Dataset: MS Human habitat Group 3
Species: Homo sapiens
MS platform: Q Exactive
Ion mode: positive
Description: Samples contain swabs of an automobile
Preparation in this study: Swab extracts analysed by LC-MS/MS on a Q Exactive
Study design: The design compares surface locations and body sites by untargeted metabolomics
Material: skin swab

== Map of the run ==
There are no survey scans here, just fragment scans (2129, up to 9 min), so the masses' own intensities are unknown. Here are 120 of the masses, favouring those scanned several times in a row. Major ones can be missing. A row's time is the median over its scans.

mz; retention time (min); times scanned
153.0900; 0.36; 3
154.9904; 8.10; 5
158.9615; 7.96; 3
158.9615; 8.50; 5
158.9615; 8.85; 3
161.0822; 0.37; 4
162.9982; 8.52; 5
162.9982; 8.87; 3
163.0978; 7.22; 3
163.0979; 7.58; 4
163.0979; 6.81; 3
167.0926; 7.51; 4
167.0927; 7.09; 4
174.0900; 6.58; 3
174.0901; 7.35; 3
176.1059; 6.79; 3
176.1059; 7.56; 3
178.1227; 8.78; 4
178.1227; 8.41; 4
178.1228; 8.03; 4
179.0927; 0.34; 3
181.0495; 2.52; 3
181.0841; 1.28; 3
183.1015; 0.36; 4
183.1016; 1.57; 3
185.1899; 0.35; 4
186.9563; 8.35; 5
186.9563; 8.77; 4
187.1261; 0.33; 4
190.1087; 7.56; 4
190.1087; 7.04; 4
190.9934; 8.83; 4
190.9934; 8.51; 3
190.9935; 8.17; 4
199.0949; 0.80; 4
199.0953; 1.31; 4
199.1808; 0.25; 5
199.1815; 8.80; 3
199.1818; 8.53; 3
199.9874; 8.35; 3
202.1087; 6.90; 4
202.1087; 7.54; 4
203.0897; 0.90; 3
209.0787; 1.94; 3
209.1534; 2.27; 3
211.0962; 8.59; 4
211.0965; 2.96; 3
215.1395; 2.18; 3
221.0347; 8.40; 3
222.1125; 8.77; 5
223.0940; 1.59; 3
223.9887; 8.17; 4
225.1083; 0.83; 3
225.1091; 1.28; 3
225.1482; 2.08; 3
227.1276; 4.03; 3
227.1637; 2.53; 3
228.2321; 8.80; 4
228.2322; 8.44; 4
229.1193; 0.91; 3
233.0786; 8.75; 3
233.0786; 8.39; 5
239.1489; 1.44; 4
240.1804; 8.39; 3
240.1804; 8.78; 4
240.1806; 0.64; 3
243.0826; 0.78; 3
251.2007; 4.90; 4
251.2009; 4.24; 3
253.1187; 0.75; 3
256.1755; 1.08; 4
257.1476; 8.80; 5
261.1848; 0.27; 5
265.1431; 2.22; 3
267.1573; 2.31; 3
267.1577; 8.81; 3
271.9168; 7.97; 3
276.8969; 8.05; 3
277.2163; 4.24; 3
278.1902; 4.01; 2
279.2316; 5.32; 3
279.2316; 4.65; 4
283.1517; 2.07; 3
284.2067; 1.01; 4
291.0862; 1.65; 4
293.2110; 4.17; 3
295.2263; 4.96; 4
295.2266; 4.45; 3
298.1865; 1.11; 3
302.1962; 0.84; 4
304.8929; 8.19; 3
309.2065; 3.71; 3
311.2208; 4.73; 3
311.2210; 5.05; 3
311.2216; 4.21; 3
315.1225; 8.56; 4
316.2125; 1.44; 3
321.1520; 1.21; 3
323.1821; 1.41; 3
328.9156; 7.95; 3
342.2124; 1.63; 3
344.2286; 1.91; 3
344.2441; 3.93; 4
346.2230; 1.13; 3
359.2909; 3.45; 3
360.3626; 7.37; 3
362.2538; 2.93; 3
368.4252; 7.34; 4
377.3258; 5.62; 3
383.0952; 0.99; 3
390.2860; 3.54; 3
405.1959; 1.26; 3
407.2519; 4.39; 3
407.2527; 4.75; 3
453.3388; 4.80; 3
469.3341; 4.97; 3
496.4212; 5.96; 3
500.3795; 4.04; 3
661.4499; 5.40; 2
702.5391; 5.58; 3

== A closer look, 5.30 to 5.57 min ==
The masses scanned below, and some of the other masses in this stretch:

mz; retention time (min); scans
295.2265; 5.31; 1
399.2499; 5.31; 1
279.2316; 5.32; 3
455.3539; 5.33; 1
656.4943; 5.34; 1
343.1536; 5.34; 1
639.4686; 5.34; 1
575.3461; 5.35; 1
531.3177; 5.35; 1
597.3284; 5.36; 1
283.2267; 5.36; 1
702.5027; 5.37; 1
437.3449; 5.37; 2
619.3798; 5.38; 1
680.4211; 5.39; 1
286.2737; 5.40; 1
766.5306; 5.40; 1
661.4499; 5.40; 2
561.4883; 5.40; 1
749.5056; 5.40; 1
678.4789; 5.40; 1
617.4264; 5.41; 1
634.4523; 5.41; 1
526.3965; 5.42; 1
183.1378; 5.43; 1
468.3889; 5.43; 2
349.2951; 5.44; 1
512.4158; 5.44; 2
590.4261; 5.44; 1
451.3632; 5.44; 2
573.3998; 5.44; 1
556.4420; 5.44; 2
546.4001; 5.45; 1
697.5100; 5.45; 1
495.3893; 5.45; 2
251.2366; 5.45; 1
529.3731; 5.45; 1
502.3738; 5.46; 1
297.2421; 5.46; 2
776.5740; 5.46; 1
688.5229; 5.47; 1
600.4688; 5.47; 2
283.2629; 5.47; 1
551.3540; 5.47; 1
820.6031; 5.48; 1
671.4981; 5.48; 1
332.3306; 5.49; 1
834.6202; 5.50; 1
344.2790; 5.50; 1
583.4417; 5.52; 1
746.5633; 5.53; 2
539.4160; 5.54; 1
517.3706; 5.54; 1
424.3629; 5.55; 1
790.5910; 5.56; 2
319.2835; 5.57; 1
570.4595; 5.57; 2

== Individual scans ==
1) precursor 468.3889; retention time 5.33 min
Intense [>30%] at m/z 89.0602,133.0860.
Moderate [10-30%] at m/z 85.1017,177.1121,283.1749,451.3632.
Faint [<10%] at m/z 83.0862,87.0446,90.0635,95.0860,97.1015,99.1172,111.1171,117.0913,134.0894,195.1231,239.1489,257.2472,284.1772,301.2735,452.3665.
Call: Ion C24H54NO7+, likely [M+NH4]+ of C24H50O7; structure open. Likely class: Organooxygen compounds.
Possible structures for C24H50O7 [M+NH4]+ (probability): Hexaethylene glycol monododecyl ether, CCCCCCCCCCCCOCCOCCOCCOCCOCCOCCO (38%); CCCCCCCCCCC(C)OCCOCCOCCOCCOCCOCCO (in silico) (5%); none of these (57%)
Fragment ions: 451.3632 C24H51O7+; 283.1749 C12H27O7+; 257.2472 C16H33O2+; 97.1015 C7H13+; 85.1017 C6H13+

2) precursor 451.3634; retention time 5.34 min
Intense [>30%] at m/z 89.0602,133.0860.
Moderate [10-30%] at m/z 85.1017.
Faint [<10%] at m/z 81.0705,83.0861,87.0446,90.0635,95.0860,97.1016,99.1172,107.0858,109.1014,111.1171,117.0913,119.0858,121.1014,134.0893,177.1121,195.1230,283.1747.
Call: Elutes with scan 1, and together they fit one molecule, C24H50O7, as [M+NH4]+ there and [M+H]+ here. So this ion is probably C24H51O7+.
Fragment ions: 117.0913 C6H13O2+; 97.1016 C7H13+; 85.1017 C6H13+

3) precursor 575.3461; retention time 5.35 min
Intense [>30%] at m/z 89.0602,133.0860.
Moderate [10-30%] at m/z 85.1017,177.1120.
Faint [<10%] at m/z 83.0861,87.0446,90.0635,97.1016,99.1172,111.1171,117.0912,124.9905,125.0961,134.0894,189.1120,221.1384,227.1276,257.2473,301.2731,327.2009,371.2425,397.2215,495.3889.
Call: [M+H]+ of C26H54O11S; a weak lead is CCCCCCCCCCCCOCCOCCOCCOCCOCCOCCOCCOS(=O)(=O)O or something close to it. Likely class: Organic sulfuric acids and derivatives.
Fragment ions: 495.3889 C26H55O8+; 327.2009 C14H31O8+; 257.2473 C16H33O2+; 227.1276 C12H19O4+; 177.1120 C8H17O4+; 117.0912 C6H13O2+; 97.1016 C7H13+; 89.0602 C4H9O2+; 87.0446 C4H7O2+; 85.1017 C6H13+

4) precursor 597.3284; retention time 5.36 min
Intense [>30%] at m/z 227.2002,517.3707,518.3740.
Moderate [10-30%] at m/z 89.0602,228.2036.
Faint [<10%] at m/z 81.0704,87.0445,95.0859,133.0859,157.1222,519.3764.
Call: Appears at about the same time as scan 3, and the two masses fit one molecule, C26H54O11S, as [M+H]+ there and [M+Na]+ here. [M+Na]+ of C26H54O11S; a weak lead is CCCCCCCCCCCCOCCOCCOCCOCCOCCOCCOCCOS(=O)(=O)O or something close to it. Likely class: Organic sulfuric acids and derivatives. This ion alone may not settle the call.
Fragment ions: 517.3707 C26H54NaO8+; 227.2002 C14H27O2+; 89.0602 C4H9O2+

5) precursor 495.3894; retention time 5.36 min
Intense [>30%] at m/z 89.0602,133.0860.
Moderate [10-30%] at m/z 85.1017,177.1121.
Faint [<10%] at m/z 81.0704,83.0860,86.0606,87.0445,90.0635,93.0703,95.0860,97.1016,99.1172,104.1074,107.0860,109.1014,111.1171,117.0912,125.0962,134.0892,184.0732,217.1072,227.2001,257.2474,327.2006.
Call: Composition C26H55O8+; not identified further. Likely class: Organooxygen compounds.
Fragment ions: 177.1121 C8H17O4+; 117.0912 C6H13O2+; 97.1016 C7H13+; 95.0860 C7H11+; 89.0602 C4H9O2+; 87.0445 C4H7O2+; 85.1017 C6H13+; 81.0704 C6H9+

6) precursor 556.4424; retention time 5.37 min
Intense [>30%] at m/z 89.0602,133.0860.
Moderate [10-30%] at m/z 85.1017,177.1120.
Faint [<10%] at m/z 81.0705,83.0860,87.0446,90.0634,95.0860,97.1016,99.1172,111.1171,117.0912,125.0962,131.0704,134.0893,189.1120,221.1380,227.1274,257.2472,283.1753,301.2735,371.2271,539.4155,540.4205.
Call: Composition C28H62NO9+; not identified further. Likely class: Organooxygen compounds.
Fragment ions: 539.4155 C28H59O9+; 371.2271 C16H35O9+; 257.2472 C16H33O2+; 177.1120 C8H17O4+; 117.0912 C6H13O2+; 97.1016 C7H13+; 89.0602 C4H9O2+; 87.0446 C4H7O2+; 85.1017 C6H13+

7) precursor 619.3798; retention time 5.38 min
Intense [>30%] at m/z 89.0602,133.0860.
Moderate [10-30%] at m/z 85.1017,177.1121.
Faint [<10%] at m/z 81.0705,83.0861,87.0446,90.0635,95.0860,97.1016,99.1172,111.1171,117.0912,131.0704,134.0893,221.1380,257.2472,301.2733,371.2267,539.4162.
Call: By mass alone: 117.0912 C6H13O2+, 89.0602 C4H9O2+, 87.0446 C4H7O2+, 85.1017 C6H13+. Possible markers: 89.0602 (polyethylene glycol unit). Formula candidates: C30H55N2O11+, score 0.15.

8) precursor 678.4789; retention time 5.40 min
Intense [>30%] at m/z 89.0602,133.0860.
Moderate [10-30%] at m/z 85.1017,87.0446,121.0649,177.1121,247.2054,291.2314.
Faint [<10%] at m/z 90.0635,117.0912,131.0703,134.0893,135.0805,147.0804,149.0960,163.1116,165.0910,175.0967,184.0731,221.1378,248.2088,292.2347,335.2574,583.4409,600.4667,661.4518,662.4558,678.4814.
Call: [M+NH4]+ of C35H64O11; a weak lead is CCCCCCCCCc1ccc(OCCOCCOCCOCCOCCOCCOCCOCCOCCOCCO)cc1 or something close to it. Likely class: Phenol ethers.
Possible structures for C35H64O11 [M+NH4]+ (probability): CCCCCCCCCc1ccc(OCCOCCOCCOCCOCCOCCOCCOCCOCCOCCO)cc1 (18%); CCCCCCC(C)(C)c1ccc(OCCOCCOCCOCCOCCOCCOCCOCCOCCOCCO)cc1 (14%); CC(C)CC(C)CC(C)c1ccc(OCCOCCOCCOCCOCCOCCOCCOCCOCCOCCO)cc1 (6%); none of these (62%)
Fragment ions: 678.4814 C35H68NO11+ precursor; 661.4518 C35H65O11+; 583.4409 C30H63O10+; 335.2574 C21H35O3+; 291.2314 C19H31O2+; 247.2054 C17H27O+; 177.1121 C8H17O4+; 175.0967 C8H15O4+; 165.0910 C10H13O2+; 149.0960 C10H13O+; 147.0804 C10H11O+; 131.0703 C6H11O3+; 121.0649 C8H9O+; 89.0602 C4H9O2+; 87.0446 C4H7O2+; 85.1017 C6H13+

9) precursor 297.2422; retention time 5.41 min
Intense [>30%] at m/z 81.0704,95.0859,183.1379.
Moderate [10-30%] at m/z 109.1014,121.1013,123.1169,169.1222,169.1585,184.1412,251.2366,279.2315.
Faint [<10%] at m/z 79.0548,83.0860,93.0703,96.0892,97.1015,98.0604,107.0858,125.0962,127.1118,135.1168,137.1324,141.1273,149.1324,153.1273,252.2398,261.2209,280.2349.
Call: Composition C18H33O3+; not identified further.
Fragment ions: 279.2315 C18H31O2+; 261.2209 C18H29O+; 251.2366 C17H31O+; 183.1379 C11H19O2+; 169.1585 C11H21O+; 169.1222 C10H17O2+; 153.1273 C10H17O+; 141.1273 C9H17O+; 135.1168 C10H15+; 123.1169 C9H15+; 121.1013 C9H13+; 109.1014 C8H13+; 107.0858 C8H11+; 97.1015 C7H13+; 95.0859 C7H11+; 93.0703 C7H9+; 83.0860 C6H11+; 81.0704 C6H9+; 79.0548 C6H7+

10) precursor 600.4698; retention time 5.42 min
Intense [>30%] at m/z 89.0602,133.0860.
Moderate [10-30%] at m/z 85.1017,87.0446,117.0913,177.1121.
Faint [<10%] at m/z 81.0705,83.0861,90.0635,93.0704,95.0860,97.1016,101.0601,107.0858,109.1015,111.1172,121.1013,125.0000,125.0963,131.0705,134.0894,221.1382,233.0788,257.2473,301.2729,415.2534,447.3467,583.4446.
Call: Composition C30H66NO10+; not identified further. Likely class: Organooxygen compounds.
Fragment ions: 583.4446 C30H63O10+; 257.2473 C16H33O2+; 177.1121 C8H17O4+; 117.0913 C6H13O2+; 101.0601 C5H9O2+; 97.1016 C7H13+; 95.0860 C7H11+; 89.0602 C4H9O2+; 87.0446 C4H7O2+; 85.1017 C6H13+; 83.0861 C6H11+; 81.0705 C6H9+

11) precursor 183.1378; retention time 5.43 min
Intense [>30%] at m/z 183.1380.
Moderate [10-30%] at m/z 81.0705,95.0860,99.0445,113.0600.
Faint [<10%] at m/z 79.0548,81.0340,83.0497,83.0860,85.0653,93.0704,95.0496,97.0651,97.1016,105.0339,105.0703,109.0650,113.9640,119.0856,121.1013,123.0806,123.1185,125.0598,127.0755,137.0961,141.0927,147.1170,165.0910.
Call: Composition C11H19O2+; not identified further.
Fragment ions: 183.1380 C11H19O2+ precursor; 147.1170 C11H15+; 137.0961 C9H13O+; 127.0755 C7H11O2+; 125.0598 C7H9O2+; 121.1013 C9H13+; 119.0856 C9H11+; 113.0600 C6H9O2+; 109.0650 C7H9O+; 105.0703 C8H9+; 99.0445 C5H7O2+; 97.1016 C7H13+; 97.0651 C6H9O+; 95.0860 C7H11+; 95.0496 C6H7O+; 93.0704 C7H9+; 85.0653 C5H9O+; 83.0860 C6H11+; 83.0497 C5H7O+; 81.0705 C6H9+; 81.0340 C5H5O+; 79.0548 C6H7+

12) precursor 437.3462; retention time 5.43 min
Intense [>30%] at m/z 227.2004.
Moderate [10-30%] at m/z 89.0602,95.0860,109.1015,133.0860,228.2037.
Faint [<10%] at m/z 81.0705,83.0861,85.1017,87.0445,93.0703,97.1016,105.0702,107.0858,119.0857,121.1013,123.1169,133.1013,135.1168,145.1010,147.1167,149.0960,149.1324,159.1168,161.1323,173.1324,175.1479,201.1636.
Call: [M+H]+ of C23H48O7; a weak lead is CCCCCCCCCCCOCCOCCOCCOCCOCCOCCO or something close to it. Likely class: Organooxygen compounds. This scan alone may not settle the call.
Fragment ions: 227.2004 C14H27O2+; 147.1167 C11H15+; 145.1010 C11H13+; 135.1168 C10H15+; 121.1013 C9H13+; 119.0857 C9H11+; 109.1015 C8H13+; 107.0858 C8H11+; 105.0702 C8H9+; 95.0860 C7H11+; 93.0703 C7H9+; 89.0602 C4H9O2+; 85.1017 C6H13+; 81.0705 C6H9+

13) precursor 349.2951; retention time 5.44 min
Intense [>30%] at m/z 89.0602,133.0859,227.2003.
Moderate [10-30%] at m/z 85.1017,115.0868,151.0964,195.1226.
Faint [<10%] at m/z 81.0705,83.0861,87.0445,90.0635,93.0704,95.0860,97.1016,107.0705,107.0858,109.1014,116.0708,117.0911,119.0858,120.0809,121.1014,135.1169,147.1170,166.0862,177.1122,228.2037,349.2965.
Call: [M+H]+ of C19H40O5; a weak lead is 2-[2-[2-(2-undecoxyethoxy)ethoxy]ethoxy]ethanol, CCCCCCCCCCCOCCOCCOCCOCCO or something close to it. Likely class: Organooxygen compounds.
Fragment ions: 349.2965 C19H41O5+ precursor; 195.1226 C8H19O5+; 151.0964 C6H15O4+; 121.1014 C9H13+; 109.1014 C8H13+; 107.0858 C8H11+; 107.0705 C4H11O3+; 97.1016 C7H13+; 95.0860 C7H11+; 93.0704 C7H9+; 87.0445 C4H7O2+; 85.1017 C6H13+; 83.0861 C6H11+; 81.0705 C6H9+

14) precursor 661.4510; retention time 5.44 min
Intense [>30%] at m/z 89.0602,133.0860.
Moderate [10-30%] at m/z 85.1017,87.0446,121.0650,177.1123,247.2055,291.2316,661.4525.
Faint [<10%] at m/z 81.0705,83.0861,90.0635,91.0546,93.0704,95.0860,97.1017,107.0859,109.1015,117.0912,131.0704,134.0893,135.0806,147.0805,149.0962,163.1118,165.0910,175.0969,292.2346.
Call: Elutes with scan 8, and the two masses fit one molecule, C35H64O11, as [M+NH4]+ there and [M+H]+ here. [M+H]+ of C35H64O11; a weak lead is CCCCCCCCCc1ccc(OCCOCCOCCOCCOCCOCCOCCOCCOCCOCCO)cc1 or something close to it. Likely class: Phenol ethers.
Possible structures for C35H64O11 [M+H]+ (probability): CCCCCCCCCc1ccc(OCCOCCOCCOCCOCCOCCOCCOCCOCCOCCO)cc1 (28%); CC(C)C(C)CC(C)(C)c1ccc(OCCOCCOCCOCCOCCOCCOCCOCCOCCOCCO)cc1 (7%); CCCCCCC(C)(C)c1ccc(OCCOCCOCCOCCOCCOCCOCCOCCOCCOCCO)cc1 (3%); CCC(C)CCC(CC)c1ccc(OCCOCCOCCOCCOCCOCCOCCOCCOCCOCCO)cc1 (3%); CC(C)CCCCCCc1ccc(OCCOCCOCCOCCOCCOCCOCCOCCOCCOCCO)cc1 (3%); none of these (56%)
Fragment ions: 661.4525 C35H65O11+ precursor; 291.2316 C19H31O2+; 247.2055 C17H27O+; 177.1123 C8H17O4+; 165.0910 C10H13O2+; 163.1118 C11H15O+; 149.0962 C10H13O+; 147.0805 C10H11O+; 135.0806 C9H11O+; 131.0704 C6H11O3+; 121.0650 C8H9O+; 109.1015 C8H13+; 107.0859 C8H11+; 95.0860 C7H11+; 89.0602 C4H9O2+; 87.0446 C4H7O2+; 85.1017 C6H13+; 81.0705 C6H9+

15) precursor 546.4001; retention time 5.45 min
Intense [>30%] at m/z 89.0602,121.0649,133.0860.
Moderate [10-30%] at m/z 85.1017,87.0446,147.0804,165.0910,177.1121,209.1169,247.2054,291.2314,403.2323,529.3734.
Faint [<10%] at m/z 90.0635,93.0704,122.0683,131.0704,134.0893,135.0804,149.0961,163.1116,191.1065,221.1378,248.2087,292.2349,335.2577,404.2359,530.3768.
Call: [M+NH4]+ of C29H52O8; a weak lead is CCCCCCCCCc1ccc(OCCOCCOCCOCCOCCOCCOCCO)cc1 or something close to it. Likely class: Benzene and substituted derivatives.
Possible structures for C29H52O8 [M+NH4]+ (probability): CCCCCCCCCc1ccc(OCCOCCOCCOCCOCCOCCOCCO)cc1 (22%); CCCCCCC(C)(C)c1ccc(OCCOCCOCCOCCOCCOCCOCCO)cc1 (18%); none of these (60%)
Fragment ions: 529.3734 C29H53O8+; 403.2323 C20H35O8+; 291.2314 C19H31O2+; 247.2054 C17H27O+; 209.1169 C12H17O3+; 165.0910 C10H13O2+; 149.0961 C10H13O+; 147.0804 C10H11O+; 121.0649 C8H9O+; 93.0704 C7H9+; 87.0446 C4H7O2+; 85.1017 C6H13+

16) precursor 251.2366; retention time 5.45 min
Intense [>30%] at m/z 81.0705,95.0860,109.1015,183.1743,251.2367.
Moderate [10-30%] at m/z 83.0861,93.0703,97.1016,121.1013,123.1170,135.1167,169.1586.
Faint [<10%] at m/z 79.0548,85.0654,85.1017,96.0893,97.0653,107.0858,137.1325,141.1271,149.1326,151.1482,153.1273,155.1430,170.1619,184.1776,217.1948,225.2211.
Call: Composition C17H31O+; not identified further.
Fragment ions: 251.2367 C17H31O+ precursor; 225.2211 C15H29O+; 217.1948 C16H25+; 183.1743 C12H23O+; 169.1586 C11H21O+; 155.1430 C10H19O+; 153.1273 C10H17O+; 151.1482 C11H19+; 149.1326 C11H17+; 141.1271 C9H17O+; 137.1325 C10H17+; 135.1167 C10H15+; 123.1170 C9H15+; 121.1013 C9H13+; 109.1015 C8H13+; 107.0858 C8H11+; 97.1016 C7H13+; 97.0653 C6H9O+; 95.0860 C7H11+; 93.0703 C7H9+; 85.1017 C6H13+; 85.0654 C5H9O+; 83.0861 C6H11+; 81.0705 C6H9+; 79.0548 C6H7+

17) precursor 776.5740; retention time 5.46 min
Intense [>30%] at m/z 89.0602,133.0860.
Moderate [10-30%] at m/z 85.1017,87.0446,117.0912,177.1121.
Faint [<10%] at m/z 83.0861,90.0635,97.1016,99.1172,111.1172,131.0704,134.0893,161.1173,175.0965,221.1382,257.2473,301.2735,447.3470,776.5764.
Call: Ion C38H82NO14+, likely [M+NH4]+ of C38H78O14; structure open. Likely class: Organooxygen compounds.
Fragment ions: 776.5764 C38H82NO14+ precursor; 257.2473 C16H33O2+; 177.1121 C8H17O4+; 131.0704 C6H11O3+; 117.0912 C6H13O2+; 97.1016 C7H13+; 89.0602 C4H9O2+; 87.0446 C4H7O2+; 85.1017 C6H13+

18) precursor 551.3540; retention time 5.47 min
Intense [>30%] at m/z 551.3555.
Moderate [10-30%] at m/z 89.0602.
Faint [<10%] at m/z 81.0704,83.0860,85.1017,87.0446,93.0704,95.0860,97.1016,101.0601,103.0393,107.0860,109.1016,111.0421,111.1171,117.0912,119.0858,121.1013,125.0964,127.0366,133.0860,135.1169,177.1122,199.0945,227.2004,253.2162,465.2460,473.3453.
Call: Elutes with scan 15, and the two masses fit one molecule, C29H52O8, as [M+NH4]+ there and [M+Na]+ here. That would make the ion C29H52NaO8+.
Possible structures for C29H52O8 [M+Na]+ (probability): CCCCCCC(C)(C)c1ccc(OCCOCCOCCOCCOCCOCCOCCO)cc1 (29%); CCCCCCCCCc1ccc(OCCOCCOCCOCCOCCOCCOCCO)cc1 (4%); none of these (67%)
Fragment ions: 551.3555 C29H52NaO8+ precursor; 465.2460 C23H38NaO8+; 253.2162 C16H29O2+; 227.2004 C14H27O2+; 199.0945 C8H16NaO4+; 135.1169 C10H15+; 127.0366 C4H8NaO3+; 125.0964 C8H13O+; 121.1013 C9H13+; 119.0858 C9H11+; 117.0912 C6H13O2+; 111.1171 C8H15+; 111.0421 C4H8NaO2+; 109.1016 C8H13+; 107.0860 C8H11+; 103.0393 C4H7O3+; 101.0601 C5H9O2+; 97.1016 C7H13+; 95.0860 C7H11+; 93.0704 C7H9+; 87.0446 C4H7O2+; 85.1017 C6H13+; 83.0860 C6H11+; 81.0704 C6H9+

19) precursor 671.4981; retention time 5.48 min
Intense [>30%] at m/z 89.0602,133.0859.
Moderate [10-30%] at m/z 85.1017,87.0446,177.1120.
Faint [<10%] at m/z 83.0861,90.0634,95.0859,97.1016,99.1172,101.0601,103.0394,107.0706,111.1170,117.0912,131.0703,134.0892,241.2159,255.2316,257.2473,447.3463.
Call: Best ion formula, uncertain: C34H71O12+. Likely class: Organooxygen compounds.
Fragment ions: 255.2316 C16H31O2+; 177.1120 C8H17O4+; 117.0912 C6H13O2+; 97.1016 C7H13+; 89.0602 C4H9O2+; 87.0446 C4H7O2+; 85.1017 C6H13+

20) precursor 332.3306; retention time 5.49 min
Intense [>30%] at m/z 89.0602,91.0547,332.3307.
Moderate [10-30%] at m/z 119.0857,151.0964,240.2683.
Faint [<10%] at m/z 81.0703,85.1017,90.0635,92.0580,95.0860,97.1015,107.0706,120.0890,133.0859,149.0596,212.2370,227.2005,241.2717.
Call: Benzyl-dimethyl-tetradecylammonium, CCCCCCCCCCCCCC[N+](C)(C)Cc1ccccc1 or a close isomer (C23H42N, [M]+). Likely class: Benzene and substituted derivatives.
Fragment ions: 332.3307 C23H42N+ precursor; 240.2683 C16H34N+; 119.0857 C9H11+; 91.0547 C7H7+; 85.1017 C6H13+

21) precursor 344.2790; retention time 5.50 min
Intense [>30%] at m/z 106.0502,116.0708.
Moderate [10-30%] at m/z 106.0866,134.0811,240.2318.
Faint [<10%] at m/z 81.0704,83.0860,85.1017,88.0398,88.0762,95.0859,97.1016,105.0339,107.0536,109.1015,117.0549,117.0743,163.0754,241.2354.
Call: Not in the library, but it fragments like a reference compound (CCCCCCCCCCCCCC(=O)NC(CO)C(=O)O) offset by +28.0313 = +C2H4. Formula C19H37NO4, [M+H]+. Reads as C2H4 more (chain two carbons longer, or two methyls). The link is tentative.
Fragment ions: 134.0811 C5H12NO3+; 116.0708 C5H10NO2+; 109.1015 C8H13+; 106.0866 C4H12NO2+; 106.0502 C3H8NO3+; 105.0339 C7H5O+; 97.1016 C7H13+; 95.0859 C7H11+; 88.0762 C4H10NO+; 88.0398 C3H6NO2+; 85.1017 C6H13+; 83.0860 C6H11+; 81.0704 C6H9+

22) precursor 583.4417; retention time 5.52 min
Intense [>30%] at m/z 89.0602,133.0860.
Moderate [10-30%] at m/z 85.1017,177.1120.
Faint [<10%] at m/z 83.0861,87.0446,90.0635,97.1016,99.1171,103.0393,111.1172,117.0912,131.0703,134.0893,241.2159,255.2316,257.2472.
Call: Likely Polidocanol, CCCCCCCCCCCCOCCOCCOCCOCCOCCOCCOCCOCCOCCO or a close isomer (C30H62O10, [M+H]+). Likely class: Organooxygen compounds.
Fragment ions: 255.2316 C16H31O2+; 177.1120 C8H17O4+; 117.0912 C6H13O2+; 89.0602 C4H9O2+; 87.0446 C4H7O2+; 85.1017 C6H13+

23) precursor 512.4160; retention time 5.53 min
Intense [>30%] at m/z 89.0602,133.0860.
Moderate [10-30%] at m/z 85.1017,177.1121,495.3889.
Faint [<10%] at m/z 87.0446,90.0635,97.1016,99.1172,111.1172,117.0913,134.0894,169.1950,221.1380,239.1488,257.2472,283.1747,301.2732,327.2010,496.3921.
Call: Likely Dodecylheptaglycol, CCCCCCCCCCCCOCCOCCOCCOCCOCCOCCOCCO or a close isomer (C26H54O8, [M+NH4]+). Likely class: Organooxygen compounds.
Fragment ions: 495.3889 C26H55O8+; 327.2010 C14H31O8+; 257.2472 C16H33O2+; 177.1121 C8H17O4+; 117.0913 C6H13O2+; 89.0602 C4H9O2+; 87.0446 C4H7O2+; 85.1017 C6H13+

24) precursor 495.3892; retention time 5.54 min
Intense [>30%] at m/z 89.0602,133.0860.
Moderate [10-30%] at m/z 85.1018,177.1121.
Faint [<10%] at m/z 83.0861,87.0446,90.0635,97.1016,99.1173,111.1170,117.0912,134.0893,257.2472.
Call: Elutes with scan 23, and together they fit one molecule, C26H54O8, as [M+NH4]+ there and [M+H]+ here. So this ion is probably C26H55O8+.
Fragment ions: 257.2472 C16H33O2+; 177.1121 C8H17O4+; 117.0912 C6H13O2+; 111.1170 C8H15+; 99.1173 C7H15+; 97.1016 C7H13+; 89.0602 C4H9O2+; 87.0446 C4H7O2+; 85.1018 C6H13+; 83.0861 C6H11+

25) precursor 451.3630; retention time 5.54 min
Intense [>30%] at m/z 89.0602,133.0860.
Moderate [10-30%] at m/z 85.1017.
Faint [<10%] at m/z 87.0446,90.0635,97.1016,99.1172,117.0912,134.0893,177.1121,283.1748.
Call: This mass peaks at the same time as that of scan 1, and the two masses fit one molecule, C24H50O7, as [M+NH4]+ there and [M+H]+ here. That would make the ion C24H51O7+.
Fragment ions: 85.1017 C6H13+

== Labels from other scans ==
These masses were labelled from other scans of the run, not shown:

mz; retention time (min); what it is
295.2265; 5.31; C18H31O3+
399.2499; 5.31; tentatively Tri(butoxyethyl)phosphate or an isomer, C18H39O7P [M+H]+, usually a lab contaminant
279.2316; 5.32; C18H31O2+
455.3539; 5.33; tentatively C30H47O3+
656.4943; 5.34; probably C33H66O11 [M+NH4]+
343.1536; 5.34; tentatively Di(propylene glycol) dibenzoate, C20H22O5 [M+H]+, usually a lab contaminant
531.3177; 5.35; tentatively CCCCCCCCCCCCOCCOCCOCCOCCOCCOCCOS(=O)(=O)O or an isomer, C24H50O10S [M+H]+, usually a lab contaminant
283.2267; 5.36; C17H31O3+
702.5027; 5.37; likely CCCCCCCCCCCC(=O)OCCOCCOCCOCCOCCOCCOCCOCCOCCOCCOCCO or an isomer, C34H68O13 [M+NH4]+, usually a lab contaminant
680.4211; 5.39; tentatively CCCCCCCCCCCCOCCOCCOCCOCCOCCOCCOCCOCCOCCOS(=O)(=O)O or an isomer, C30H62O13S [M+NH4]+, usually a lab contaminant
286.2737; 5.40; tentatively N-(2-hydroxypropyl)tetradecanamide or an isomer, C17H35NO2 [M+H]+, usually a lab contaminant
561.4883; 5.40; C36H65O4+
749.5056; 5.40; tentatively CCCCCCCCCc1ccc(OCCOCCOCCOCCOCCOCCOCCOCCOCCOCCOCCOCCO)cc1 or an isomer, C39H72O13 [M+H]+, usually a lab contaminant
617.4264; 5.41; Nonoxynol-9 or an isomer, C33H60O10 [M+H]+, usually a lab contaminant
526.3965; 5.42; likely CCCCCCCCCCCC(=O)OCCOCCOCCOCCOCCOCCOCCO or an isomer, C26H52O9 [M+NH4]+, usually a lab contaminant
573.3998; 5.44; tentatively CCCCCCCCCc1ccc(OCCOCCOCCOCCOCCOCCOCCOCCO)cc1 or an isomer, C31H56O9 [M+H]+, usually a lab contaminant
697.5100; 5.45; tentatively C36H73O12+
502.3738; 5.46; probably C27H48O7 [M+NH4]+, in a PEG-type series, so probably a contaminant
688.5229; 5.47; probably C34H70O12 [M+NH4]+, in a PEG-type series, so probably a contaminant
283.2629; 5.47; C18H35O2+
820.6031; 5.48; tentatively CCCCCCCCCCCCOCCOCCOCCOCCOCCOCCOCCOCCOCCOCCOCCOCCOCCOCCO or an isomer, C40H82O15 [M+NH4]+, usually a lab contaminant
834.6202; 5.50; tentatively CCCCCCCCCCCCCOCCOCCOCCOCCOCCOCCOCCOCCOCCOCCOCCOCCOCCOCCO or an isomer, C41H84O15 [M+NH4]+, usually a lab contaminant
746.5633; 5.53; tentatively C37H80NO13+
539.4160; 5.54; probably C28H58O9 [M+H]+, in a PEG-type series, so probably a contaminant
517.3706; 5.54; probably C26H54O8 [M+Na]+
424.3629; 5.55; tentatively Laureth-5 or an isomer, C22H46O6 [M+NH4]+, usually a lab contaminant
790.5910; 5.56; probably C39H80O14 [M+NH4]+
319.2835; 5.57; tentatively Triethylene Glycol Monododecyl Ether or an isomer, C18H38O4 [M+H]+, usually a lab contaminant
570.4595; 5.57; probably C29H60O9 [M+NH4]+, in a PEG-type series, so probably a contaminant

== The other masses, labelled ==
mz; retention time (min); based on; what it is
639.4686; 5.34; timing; probably [M+H]+ of the molecule that gives 656.4943 (C33H66O11)
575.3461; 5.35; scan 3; tentatively CCCCCCCCCCCCOCCOCCOCCOCCOCCOCCOCCOS(=O)(=O)O or an isomer, C26H54O11S [M+H]+, usually a lab contaminant
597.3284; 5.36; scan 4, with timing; probably [M+Na]+ of the molecule that gives 575.3461 (tentatively CCCCCCCCCCCCOCCOCCOCCOCCOCCOCCOCCOS(=O)(=O)O or an isomer), usually a lab contaminant
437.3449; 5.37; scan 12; tentatively CCCCCCCCCCCOCCOCCOCCOCCOCCOCCO or an isomer, C23H48O7 [M+H]+, usually a lab contaminant
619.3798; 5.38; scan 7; unlabelled
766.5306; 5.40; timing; probably [M+NH4]+ of the molecule that gives 749.5056 (C39H72O13), usually a lab contaminant
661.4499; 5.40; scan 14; tentatively CCCCCCCCCc1ccc(OCCOCCOCCOCCOCCOCCOCCOCCOCCOCCO)cc1 or an isomer, C35H64O11 [M+H]+, usually a lab contaminant
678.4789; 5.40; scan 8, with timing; probably [M+NH4]+ of the molecule that gives 661.4499 (C35H64O11), usually a lab contaminant
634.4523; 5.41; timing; probably [M+NH4]+ of the molecule that gives 617.4264 (Nonoxynol-9 or an isomer), usually a lab contaminant
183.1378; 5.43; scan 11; C11H19O2+
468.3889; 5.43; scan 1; probably C24H50O7 [M+NH4]+, in a PEG-type series, so probably a contaminant
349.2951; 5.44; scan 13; tentatively 2-[2-[2-(2-undecoxyethoxy)ethoxy]ethoxy]ethanol or an isomer, C19H40O5 [M+H]+, usually a lab contaminant
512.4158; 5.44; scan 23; likely Dodecylheptaglycol or an isomer, C26H54O8 [M+NH4]+, usually a lab contaminant
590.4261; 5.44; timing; probably [M+NH4]+ of the molecule that gives 573.3998 (tentatively CCCCCCCCCc1ccc(OCCOCCOCCOCCOCCOCCOCCOCCO)cc1 or an isomer), usually a lab contaminant
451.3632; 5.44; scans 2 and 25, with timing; probably [M+H]+ of the molecule that gives 468.3889 (C24H50O7), in a PEG-type series, so probably a contaminant
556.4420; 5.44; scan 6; C28H62NO9+, in a PEG-type series, so probably a contaminant
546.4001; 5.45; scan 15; tentatively CCCCCCCCCc1ccc(OCCOCCOCCOCCOCCOCCOCCO)cc1 or an isomer, C29H52O8 [M+NH4]+, usually a lab contaminant
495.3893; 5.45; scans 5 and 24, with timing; probably [M+H]+ of the molecule that gives 512.4158 (likely Dodecylheptaglycol or an isomer), usually a lab contaminant
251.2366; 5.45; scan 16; C17H31O+
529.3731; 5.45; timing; probably [M+H]+ of the molecule that gives 546.4001 (tentatively CCCCCCCCCc1ccc(OCCOCCOCCOCCOCCOCCOCCO)cc1 or an isomer), usually a lab contaminant
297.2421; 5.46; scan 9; C18H33O3+
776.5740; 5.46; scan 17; probably C38H78O14 [M+NH4]+, in a PEG-type series, so probably a contaminant
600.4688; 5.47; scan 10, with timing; probably [M+NH4]+ of the molecule that gives 583.4417 (likely Polidocanol or an isomer), usually a lab contaminant
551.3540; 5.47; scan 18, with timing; probably [M+Na]+ of the molecule that gives 546.4001 (tentatively CCCCCCCCCc1ccc(OCCOCCOCCOCCOCCOCCOCCO)cc1 or an isomer), usually a lab contaminant
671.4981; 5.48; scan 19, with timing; probably [M+H]+ of the molecule that gives 688.5229 (C34H70O12), in a PEG-type series, so probably a contaminant
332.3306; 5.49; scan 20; Benzyl-dimethyl-tetradecylammonium or an isomer, C23H42N [M]+, usually a lab contaminant
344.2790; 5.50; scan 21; probably C19H37NO4 [M+H]+
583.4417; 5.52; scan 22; likely Polidocanol or an isomer, C30H62O10 [M+H]+, usually a lab contaminant

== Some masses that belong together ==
- At 5.34 min, 2 masses probably come from one molecule, C33H66O11: 656.4943 [M+NH4]+ and 639.4686 [M+H]+.
- At 5.35 min, 2 masses probably come from one molecule, tentatively CCCCCCCCCCCCOCCOCCOCCOCCOCCOCCOCCOS(=O)(=O)O or an isomer (C26H54O11S), usually a lab contaminant: 575.3461 [M+H]+ and 597.3284 [M+Na]+.
- At 5.40 min, 2 masses probably come from one molecule, tentatively CCCCCCCCCc1ccc(OCCOCCOCCOCCOCCOCCOCCOCCOCCOCCO)cc1 or an isomer (C35H64O11), usually a lab contaminant: 661.4499 [M+H]+ and 678.4789 [M+NH4]+.
- At 5.40 min, 2 masses probably come from one molecule, tentatively CCCCCCCCCc1ccc(OCCOCCOCCOCCOCCOCCOCCOCCOCCOCCOCCOCCO)cc1 or an isomer (C39H72O13), usually a lab contaminant: 749.5056 [M+H]+ and 766.5306 [M+NH4]+.
- At 5.41 min, 2 masses probably come from one molecule, Nonoxynol-9 or an isomer (C33H60O10), usually a lab contaminant: 617.4264 [M+H]+ and 634.4523 [M+NH4]+.
- At 5.43 min, 2 masses probably come from one molecule, C24H50O7, in a PEG-type series, so probably a contaminant: 468.3889 [M+NH4]+ and 451.3632 [M+H]+.
- At 5.44 min, 2 masses probably come from one molecule, likely Dodecylheptaglycol or an isomer (C26H54O8), usually a lab contaminant: 512.4158 [M+NH4]+ and 495.3893 [M+H]+.
- At 5.44 min, 2 masses probably come from one molecule, tentatively CCCCCCCCCc1ccc(OCCOCCOCCOCCOCCOCCOCCOCCO)cc1 or an isomer (C31H56O9), usually a lab contaminant: 573.3998 [M+H]+ and 590.4261 [M+NH4]+.
- At 5.45 min, 3 masses probably come from one molecule, tentatively CCCCCCCCCc1ccc(OCCOCCOCCOCCOCCOCCOCCO)cc1 or an isomer (C29H52O8), usually a lab contaminant: 546.4001 [M+NH4]+, 529.3731 [M+H]+ and 551.3540 [M+Na]+.
- At 5.47 min, 2 masses probably come from one molecule, C34H70O12, in a PEG-type series, so probably a contaminant: 688.5229 [M+NH4]+ and 671.4981 [M+H]+.
- At 5.52 min, 2 masses probably come from one molecule, likely Polidocanol or an isomer (C30H62O10), usually a lab contaminant: 583.4417 [M+H]+ and 600.4688 [M+NH4]+.